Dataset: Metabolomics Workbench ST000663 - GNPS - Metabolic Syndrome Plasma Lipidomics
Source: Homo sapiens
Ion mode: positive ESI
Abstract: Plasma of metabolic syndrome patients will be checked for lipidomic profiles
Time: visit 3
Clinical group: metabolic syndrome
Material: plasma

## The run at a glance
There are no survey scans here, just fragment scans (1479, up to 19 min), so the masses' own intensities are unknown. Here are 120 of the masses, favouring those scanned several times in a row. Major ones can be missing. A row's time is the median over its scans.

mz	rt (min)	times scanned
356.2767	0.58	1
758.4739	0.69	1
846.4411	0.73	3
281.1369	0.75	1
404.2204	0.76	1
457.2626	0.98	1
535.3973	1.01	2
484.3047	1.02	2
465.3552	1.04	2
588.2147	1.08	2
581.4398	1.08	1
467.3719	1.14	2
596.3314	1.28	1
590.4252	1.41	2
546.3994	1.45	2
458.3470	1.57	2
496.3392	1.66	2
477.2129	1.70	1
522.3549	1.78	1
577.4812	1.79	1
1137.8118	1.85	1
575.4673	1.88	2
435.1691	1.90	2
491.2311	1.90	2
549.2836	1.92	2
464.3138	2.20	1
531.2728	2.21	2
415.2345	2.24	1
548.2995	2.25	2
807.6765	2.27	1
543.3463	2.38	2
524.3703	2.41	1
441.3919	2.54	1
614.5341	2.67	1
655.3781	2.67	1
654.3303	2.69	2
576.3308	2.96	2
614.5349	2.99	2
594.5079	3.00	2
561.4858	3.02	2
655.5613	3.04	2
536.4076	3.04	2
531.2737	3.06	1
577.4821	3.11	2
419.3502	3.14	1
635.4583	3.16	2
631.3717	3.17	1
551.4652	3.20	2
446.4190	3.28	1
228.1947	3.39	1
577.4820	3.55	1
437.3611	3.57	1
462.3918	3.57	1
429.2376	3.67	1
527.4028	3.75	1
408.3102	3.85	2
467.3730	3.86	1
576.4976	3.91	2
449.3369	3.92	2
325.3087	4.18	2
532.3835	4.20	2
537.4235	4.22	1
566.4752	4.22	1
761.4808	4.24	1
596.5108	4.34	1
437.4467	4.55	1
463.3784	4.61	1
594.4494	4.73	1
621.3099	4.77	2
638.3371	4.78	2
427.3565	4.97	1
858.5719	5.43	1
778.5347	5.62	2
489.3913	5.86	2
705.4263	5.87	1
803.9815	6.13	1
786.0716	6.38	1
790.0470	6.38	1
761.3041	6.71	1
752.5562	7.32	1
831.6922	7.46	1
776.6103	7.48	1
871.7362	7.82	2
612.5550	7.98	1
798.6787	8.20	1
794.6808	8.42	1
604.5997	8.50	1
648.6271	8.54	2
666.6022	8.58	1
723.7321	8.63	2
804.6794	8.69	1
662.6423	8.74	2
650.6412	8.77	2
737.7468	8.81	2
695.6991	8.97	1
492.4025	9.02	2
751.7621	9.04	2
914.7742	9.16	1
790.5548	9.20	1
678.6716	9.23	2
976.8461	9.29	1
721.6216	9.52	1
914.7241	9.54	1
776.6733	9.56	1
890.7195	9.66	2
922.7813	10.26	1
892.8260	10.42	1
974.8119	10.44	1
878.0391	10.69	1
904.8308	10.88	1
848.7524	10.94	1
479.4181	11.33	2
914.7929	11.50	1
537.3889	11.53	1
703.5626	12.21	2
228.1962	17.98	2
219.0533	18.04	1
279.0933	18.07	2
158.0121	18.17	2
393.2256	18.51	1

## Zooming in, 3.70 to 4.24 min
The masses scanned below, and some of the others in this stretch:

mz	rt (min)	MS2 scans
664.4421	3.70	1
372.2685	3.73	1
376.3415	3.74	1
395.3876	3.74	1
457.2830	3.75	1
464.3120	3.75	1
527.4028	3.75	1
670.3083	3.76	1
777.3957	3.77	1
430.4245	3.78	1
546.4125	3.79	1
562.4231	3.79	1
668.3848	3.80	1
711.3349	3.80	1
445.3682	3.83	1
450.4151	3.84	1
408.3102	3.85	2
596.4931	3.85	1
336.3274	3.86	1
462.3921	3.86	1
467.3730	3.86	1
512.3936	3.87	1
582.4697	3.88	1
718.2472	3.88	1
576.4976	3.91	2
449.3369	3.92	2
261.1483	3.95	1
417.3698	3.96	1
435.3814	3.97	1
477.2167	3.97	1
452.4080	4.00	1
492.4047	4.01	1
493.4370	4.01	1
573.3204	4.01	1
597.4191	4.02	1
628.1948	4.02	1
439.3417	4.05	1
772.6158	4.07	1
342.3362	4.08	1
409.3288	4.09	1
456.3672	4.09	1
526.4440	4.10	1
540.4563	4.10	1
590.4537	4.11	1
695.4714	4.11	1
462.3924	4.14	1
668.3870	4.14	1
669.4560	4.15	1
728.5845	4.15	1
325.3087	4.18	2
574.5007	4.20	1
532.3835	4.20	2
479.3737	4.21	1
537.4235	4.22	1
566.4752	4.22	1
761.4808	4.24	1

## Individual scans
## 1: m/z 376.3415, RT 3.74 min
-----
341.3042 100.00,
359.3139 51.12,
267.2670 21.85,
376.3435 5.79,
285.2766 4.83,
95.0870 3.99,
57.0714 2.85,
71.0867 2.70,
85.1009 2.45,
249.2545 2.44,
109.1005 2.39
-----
Likely formula C21H42O4 ([M+NH4]+, ion C21H46NO4+). Confidence 1.00.
Peak assignments: 376.3435 C21H46NO4+ precursor; 359.3139 C21H43O4+ (NH3 lost); 341.3042 C21H41O3+ (H2O + NH3 lost); 285.2766 C18H37O2+ (C3H9NO2 lost); 267.2670 C18H35O+

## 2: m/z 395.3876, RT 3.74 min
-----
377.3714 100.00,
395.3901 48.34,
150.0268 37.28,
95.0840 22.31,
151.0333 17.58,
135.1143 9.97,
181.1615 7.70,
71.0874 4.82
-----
Ion formula probably C26H51O2+. A better scan would help confirm this.

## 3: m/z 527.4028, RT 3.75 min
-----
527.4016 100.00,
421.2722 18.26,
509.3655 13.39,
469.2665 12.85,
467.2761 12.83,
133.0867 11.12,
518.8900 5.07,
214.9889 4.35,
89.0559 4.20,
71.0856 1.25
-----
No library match. Formula: undetermined. By mass alone: 133.0867 C6H13O3+, 71.0856 C5H11+.

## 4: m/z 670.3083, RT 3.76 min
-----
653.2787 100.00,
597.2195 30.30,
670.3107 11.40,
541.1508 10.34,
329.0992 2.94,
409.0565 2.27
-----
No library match. Candidate ion formulas, none certain: C36H45N3NaO8+, score 0.44.

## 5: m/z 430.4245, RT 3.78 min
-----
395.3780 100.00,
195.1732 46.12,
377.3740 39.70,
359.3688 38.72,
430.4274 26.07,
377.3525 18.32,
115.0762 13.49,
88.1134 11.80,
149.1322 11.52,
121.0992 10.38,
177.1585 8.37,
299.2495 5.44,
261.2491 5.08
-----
The ion is C26H56NO3+. A better scan would help confirm this.

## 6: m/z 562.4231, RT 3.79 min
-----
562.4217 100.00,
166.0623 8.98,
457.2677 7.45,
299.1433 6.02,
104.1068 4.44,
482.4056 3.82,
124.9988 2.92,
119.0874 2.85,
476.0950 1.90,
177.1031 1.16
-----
Ion formula probably C30H61NO6P+.

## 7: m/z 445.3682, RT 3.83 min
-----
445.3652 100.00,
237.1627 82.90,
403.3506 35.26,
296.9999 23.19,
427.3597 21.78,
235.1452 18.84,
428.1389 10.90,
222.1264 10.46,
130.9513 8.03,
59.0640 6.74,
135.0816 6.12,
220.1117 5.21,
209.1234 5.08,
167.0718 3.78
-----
Ion formula probably C29H49O3+. A better scan would help confirm this. Confidence 0.73.
Peak assignments: 445.3652 C29H49O3+ precursor; 427.3597 C29H47O2+ (H2O lost); 237.1627 C18H21+; 222.1264 C13H18O3+•

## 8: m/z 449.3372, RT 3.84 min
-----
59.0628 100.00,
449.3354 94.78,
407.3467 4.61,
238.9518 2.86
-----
Ion formula probably C29H46NaO2+. This ion alone may not settle the call.

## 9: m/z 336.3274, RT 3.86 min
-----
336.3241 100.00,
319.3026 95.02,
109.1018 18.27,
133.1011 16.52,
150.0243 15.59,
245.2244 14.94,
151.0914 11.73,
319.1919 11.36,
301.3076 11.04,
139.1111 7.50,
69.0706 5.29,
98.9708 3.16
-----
Ion formula probably C22H42NO+. A better scan would help confirm this.

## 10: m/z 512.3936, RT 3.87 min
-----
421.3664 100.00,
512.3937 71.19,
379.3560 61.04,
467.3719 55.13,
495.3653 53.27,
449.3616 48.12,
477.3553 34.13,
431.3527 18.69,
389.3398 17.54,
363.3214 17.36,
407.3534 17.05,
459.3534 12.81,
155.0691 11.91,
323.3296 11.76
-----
Likely formula C29H50O6 ([M+NH4]+, ion C29H54NO6+). Confidence 0.88.
Peak assignments: 512.3937 C29H54NO6+ precursor; 495.3653 C29H51O6+ (NH3 lost); 477.3553 C29H49O5+ (H2O + NH3 lost); 467.3719 C28H51O5+ (CH3NO lost); 449.3616 C28H49O4+ (CH5NO2 lost); 431.3527 C28H47O3+; 421.3664 C27H49O3+ (C2H5NO3 lost); 407.3534 C26H47O3+; 389.3398 C26H45O2+; 379.3560 C25H47O2+; 323.3296 C22H43O+; 155.0691 C8H11O3+

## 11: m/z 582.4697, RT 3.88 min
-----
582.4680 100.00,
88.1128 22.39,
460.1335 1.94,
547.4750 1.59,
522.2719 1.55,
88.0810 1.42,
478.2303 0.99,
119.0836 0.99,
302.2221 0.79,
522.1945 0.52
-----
Ion formula probably C34H64NO6+. A better scan would help confirm this. Confidence 0.76.
Peak assignments: 582.4680 C34H64NO6+ precursor; 88.1128 C5H14N+

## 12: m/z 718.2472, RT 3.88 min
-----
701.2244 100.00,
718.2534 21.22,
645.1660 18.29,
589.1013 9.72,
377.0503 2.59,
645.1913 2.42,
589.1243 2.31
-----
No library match. Candidate ion formulas, none certain: C26H44N3O20+, score 0.36. Losses from the precursor: NH3 to 701.2244.

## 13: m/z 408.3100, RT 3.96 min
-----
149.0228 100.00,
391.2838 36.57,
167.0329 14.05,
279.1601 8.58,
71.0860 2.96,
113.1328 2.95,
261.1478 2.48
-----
Likely formula C24H38O4 ([M+NH4]+, ion C24H42NO4+). Confidence 0.87.
Peak assignments: 391.2838 C24H39O4+ (NH3 lost); 279.1601 C16H23O4+; 167.0329 C8H7O4+; 149.0228 C8H5O3+

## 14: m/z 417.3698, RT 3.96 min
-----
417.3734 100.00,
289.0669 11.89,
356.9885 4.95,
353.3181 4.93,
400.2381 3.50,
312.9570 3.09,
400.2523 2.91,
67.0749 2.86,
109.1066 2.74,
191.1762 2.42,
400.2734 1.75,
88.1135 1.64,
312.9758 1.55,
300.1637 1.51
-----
Ion formula probably C28H49O2+. This ion alone may not settle the call.

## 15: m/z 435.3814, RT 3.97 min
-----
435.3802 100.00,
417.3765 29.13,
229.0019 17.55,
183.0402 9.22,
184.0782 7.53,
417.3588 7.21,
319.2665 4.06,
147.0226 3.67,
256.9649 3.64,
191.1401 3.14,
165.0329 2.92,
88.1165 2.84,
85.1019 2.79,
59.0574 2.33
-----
Ion formula probably C28H51O3+.

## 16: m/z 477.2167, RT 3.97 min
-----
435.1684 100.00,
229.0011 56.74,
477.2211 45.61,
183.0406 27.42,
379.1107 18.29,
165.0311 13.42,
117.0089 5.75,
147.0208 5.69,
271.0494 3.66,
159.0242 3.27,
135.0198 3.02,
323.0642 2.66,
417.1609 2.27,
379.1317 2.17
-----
Ion formula probably C22H39O7P2+. Confidence 0.74.
Peak assignments: 477.2211 C22H39O7P2+ precursor; 435.1684 C19H33O7P2+ (C3H6 lost); 229.0011 C5H11O6P2+; 165.0311 C5H10O4P+; 147.0208 C5H8O3P+

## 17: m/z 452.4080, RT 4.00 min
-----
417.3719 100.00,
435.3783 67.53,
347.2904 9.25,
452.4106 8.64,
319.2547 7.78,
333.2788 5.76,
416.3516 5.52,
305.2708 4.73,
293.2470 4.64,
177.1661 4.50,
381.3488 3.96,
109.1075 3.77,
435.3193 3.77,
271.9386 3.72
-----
Ion formula probably C28H54NO3+. This ion alone may not settle the call. Confidence 0.61.
Peak assignments: 452.4106 C28H54NO3+ precursor; 417.3719 C28H49O2+ (H2O + NH3 lost); 293.2470 C19H33O2+

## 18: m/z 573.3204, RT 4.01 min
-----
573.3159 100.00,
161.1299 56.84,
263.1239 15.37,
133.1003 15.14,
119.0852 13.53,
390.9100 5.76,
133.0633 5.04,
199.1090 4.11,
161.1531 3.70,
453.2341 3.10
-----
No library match. Candidate ion formulas, none certain: C27H50NaO11+, score 0.20. By mass alone: 161.1531 C9H21O2+, 119.0852 C9H11+.

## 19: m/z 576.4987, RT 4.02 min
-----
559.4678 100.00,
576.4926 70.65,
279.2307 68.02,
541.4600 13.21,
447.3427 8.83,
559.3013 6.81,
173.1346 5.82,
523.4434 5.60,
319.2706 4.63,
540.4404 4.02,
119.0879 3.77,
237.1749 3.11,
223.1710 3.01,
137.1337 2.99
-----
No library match. Candidate ion formulas, none certain: C36H66NO4+, score 0.47.

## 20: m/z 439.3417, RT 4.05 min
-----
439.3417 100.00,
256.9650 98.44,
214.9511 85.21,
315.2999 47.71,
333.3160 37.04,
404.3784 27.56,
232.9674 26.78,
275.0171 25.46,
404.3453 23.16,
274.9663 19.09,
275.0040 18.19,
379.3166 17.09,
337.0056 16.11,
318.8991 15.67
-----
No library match. Formula: undetermined.

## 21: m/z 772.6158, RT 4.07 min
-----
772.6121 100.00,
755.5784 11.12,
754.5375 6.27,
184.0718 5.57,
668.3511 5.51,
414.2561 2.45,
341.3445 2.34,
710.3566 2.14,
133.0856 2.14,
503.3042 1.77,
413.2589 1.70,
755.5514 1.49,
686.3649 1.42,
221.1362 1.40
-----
[M+H]+ of PC O-36:2, C44H86NO7P (rule-based lipid annotation). Sum composition; the individual chains are not resolved.
Peak assignments: 772.6121 C44H87NO7P+ precursor

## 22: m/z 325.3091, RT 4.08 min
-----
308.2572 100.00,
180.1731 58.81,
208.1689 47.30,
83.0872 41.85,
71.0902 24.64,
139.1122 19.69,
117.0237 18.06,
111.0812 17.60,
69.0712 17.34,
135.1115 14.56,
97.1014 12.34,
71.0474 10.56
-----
The ion is C21H41O2+. This ion alone may not settle the call.

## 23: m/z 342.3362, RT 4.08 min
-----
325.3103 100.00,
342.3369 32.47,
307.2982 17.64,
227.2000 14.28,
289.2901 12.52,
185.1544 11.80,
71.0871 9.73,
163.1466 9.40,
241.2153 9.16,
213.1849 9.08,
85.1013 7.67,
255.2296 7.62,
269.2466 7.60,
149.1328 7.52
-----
The ion is C21H44NO2+. Confidence 0.99.
Ranked candidates for C21H40O2 [M+NH4]+: 10-[(1R,2S)-2-octylcyclopropyl]decanoic acid, CCCCCCCCC1CC1CCCCCCCCCC(=O)O 10%; none of these 90%
Peak assignments: 342.3369 C21H44NO2+ precursor; 325.3103 C21H41O2+ (NH3 lost); 307.2982 C21H39O+ (H2O + NH3 lost); 289.2901 C21H37+ (2 H2O + NH3 lost); 269.2466 C17H33O2+ (C4H11N lost); 241.2153 C15H29O2+; 227.2000 C14H27O2+; 213.1849 C13H25O2+; 185.1544 C11H21O2+; 149.1328 C11H17+; 85.1013 C6H13+

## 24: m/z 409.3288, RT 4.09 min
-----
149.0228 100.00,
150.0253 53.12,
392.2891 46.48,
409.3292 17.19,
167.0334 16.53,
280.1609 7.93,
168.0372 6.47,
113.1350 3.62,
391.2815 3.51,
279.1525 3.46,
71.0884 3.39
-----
Ion formula probably C23H46NaO4+. This ion alone may not settle the call.

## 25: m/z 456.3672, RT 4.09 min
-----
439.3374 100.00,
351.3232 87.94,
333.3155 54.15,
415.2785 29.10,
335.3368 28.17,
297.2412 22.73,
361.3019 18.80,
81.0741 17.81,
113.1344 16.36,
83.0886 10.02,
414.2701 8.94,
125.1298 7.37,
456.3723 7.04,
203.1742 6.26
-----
The ion is C26H50NO5+. A better scan would help confirm this.

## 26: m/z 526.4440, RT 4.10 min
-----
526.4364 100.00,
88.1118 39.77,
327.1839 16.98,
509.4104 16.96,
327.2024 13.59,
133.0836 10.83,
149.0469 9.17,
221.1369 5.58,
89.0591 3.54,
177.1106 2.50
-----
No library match. Formula: undetermined. By mass alone: 89.0591 C4H9O2+, 88.1118 C5H14N+.

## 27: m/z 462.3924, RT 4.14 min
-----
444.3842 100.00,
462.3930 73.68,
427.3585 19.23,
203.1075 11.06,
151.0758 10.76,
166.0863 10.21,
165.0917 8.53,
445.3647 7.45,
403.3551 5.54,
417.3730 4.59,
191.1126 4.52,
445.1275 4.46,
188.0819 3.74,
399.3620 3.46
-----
Ion formula probably C29H52NO3+. Confidence 0.67.
Peak assignments: 462.3930 C29H52NO3+ precursor; 445.3647 C29H49O3+ (NH3 lost); 444.3842 C29H50NO2+ (H2O lost); 427.3585 C29H47O2+ (H2O + NH3 lost); 417.3730 C28H49O2+ (CH3NO lost); 403.3551 C27H47O2+ (C2H5NO lost); 203.1075 C13H15O2+; 166.0863 C9H12NO2+; 165.0917 C10H13O2+; 151.0758 C9H11O2+

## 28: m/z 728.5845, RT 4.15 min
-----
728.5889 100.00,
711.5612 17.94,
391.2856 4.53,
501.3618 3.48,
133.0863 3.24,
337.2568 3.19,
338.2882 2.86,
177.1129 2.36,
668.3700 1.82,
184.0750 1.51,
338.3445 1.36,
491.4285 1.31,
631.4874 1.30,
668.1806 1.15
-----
Likely formula C38H78O11 ([M+NH4]+, ion C38H82NO11+). Confidence 0.73.
Ranked candidates for C38H78O11 [M+NH4]+: CCCCCCCCCCCCCCCCCCOCCOCCOCCOCCOCCOCCOCCOCCOCCOCCO 39%; none of these 61%
Peak assignments: 728.5889 C38H82NO11+ precursor; 711.5612 C38H79O11+ (NH3 lost); 491.4285 C28H59O6+; 391.2856 C24H39O4+; 337.2568 C17H37O6+; 184.0750 C12H10NO+

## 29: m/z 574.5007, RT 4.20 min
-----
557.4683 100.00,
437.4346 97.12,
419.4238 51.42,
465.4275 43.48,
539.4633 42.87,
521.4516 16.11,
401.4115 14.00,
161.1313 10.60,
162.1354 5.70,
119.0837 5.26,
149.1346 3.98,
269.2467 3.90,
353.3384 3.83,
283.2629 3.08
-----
Likely formula C33H64O6 ([M+NH4]+, ion C33H68NO6+). Confidence 0.84.
Peak assignments: 539.4633 C33H63O5+ (H2O + NH3 lost); 465.4275 C30H57O3+; 437.4346 C29H57O2+; 161.1313 C12H17+

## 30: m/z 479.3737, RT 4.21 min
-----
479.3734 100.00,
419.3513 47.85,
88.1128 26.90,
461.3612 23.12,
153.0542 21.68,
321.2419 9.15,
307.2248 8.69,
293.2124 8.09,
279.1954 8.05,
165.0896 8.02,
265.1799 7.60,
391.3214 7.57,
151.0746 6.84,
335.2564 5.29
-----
Ion formula probably C29H51O5+. The call may need more than this one scan. Confidence 0.53.
Peak assignments: 479.3734 C29H51O5+ precursor; 461.3612 C29H49O4+ (H2O lost); 419.3513 C27H47O3+ (C2H4O2 lost); 391.3214 C25H43O3+ (C4H8O2 lost); 335.2564 C21H35O3+; 321.2419 C20H33O3+; 307.2248 C19H31O3+; 293.2124 C18H29O3+; 279.1954 C17H27O3+; 265.1799 C16H25O3+; 153.0542 C8H9O3+; 151.0746 C9H11O2+

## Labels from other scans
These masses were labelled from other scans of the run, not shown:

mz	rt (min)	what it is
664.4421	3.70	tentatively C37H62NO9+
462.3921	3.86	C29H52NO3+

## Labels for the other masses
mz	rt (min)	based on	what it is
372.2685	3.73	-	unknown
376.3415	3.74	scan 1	probably C21H42O4 [M+NH4]+
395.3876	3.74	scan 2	tentatively C26H51O2+
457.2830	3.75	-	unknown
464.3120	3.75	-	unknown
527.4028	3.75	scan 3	unknown
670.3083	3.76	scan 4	unknown
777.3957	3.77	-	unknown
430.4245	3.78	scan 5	probably C26H56NO3+
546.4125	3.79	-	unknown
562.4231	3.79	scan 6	tentatively C30H61NO6P+
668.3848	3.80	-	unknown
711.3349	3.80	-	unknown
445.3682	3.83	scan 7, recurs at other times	tentatively C29H49O3+ (perhaps background, or a peak's tail)
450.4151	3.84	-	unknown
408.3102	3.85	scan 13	probably C24H38O4 [M+NH4]+
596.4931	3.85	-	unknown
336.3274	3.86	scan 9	tentatively C22H42NO+
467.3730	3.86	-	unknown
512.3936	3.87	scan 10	probably C29H50O6 [M+NH4]+
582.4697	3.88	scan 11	tentatively C34H64NO6+
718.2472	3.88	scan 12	unknown
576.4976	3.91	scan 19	unknown
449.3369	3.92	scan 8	tentatively C29H46NaO2+
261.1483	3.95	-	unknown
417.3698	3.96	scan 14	tentatively C28H49O2+
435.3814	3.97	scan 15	tentatively C28H51O3+
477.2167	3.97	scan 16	tentatively C22H39O7P2+
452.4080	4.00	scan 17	tentatively C28H54NO3+
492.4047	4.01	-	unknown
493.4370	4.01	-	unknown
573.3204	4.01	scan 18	unknown
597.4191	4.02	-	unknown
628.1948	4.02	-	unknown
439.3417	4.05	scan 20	unknown
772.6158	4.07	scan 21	PC O-36:2, C44H86NO7P [M+H]+
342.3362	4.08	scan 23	C21H44NO2+
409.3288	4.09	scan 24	tentatively C23H46NaO4+
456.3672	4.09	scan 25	probably C26H50NO5+
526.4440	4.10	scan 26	unknown
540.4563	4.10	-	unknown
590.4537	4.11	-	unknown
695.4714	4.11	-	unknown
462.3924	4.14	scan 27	tentatively C29H52NO3+
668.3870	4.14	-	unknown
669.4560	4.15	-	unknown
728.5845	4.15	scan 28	probably C38H78O11 [M+NH4]+
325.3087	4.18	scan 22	probably C21H41O2+
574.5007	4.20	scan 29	probably C33H64O6 [M+NH4]+
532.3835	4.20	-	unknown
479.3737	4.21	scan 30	tentatively C29H51O5+
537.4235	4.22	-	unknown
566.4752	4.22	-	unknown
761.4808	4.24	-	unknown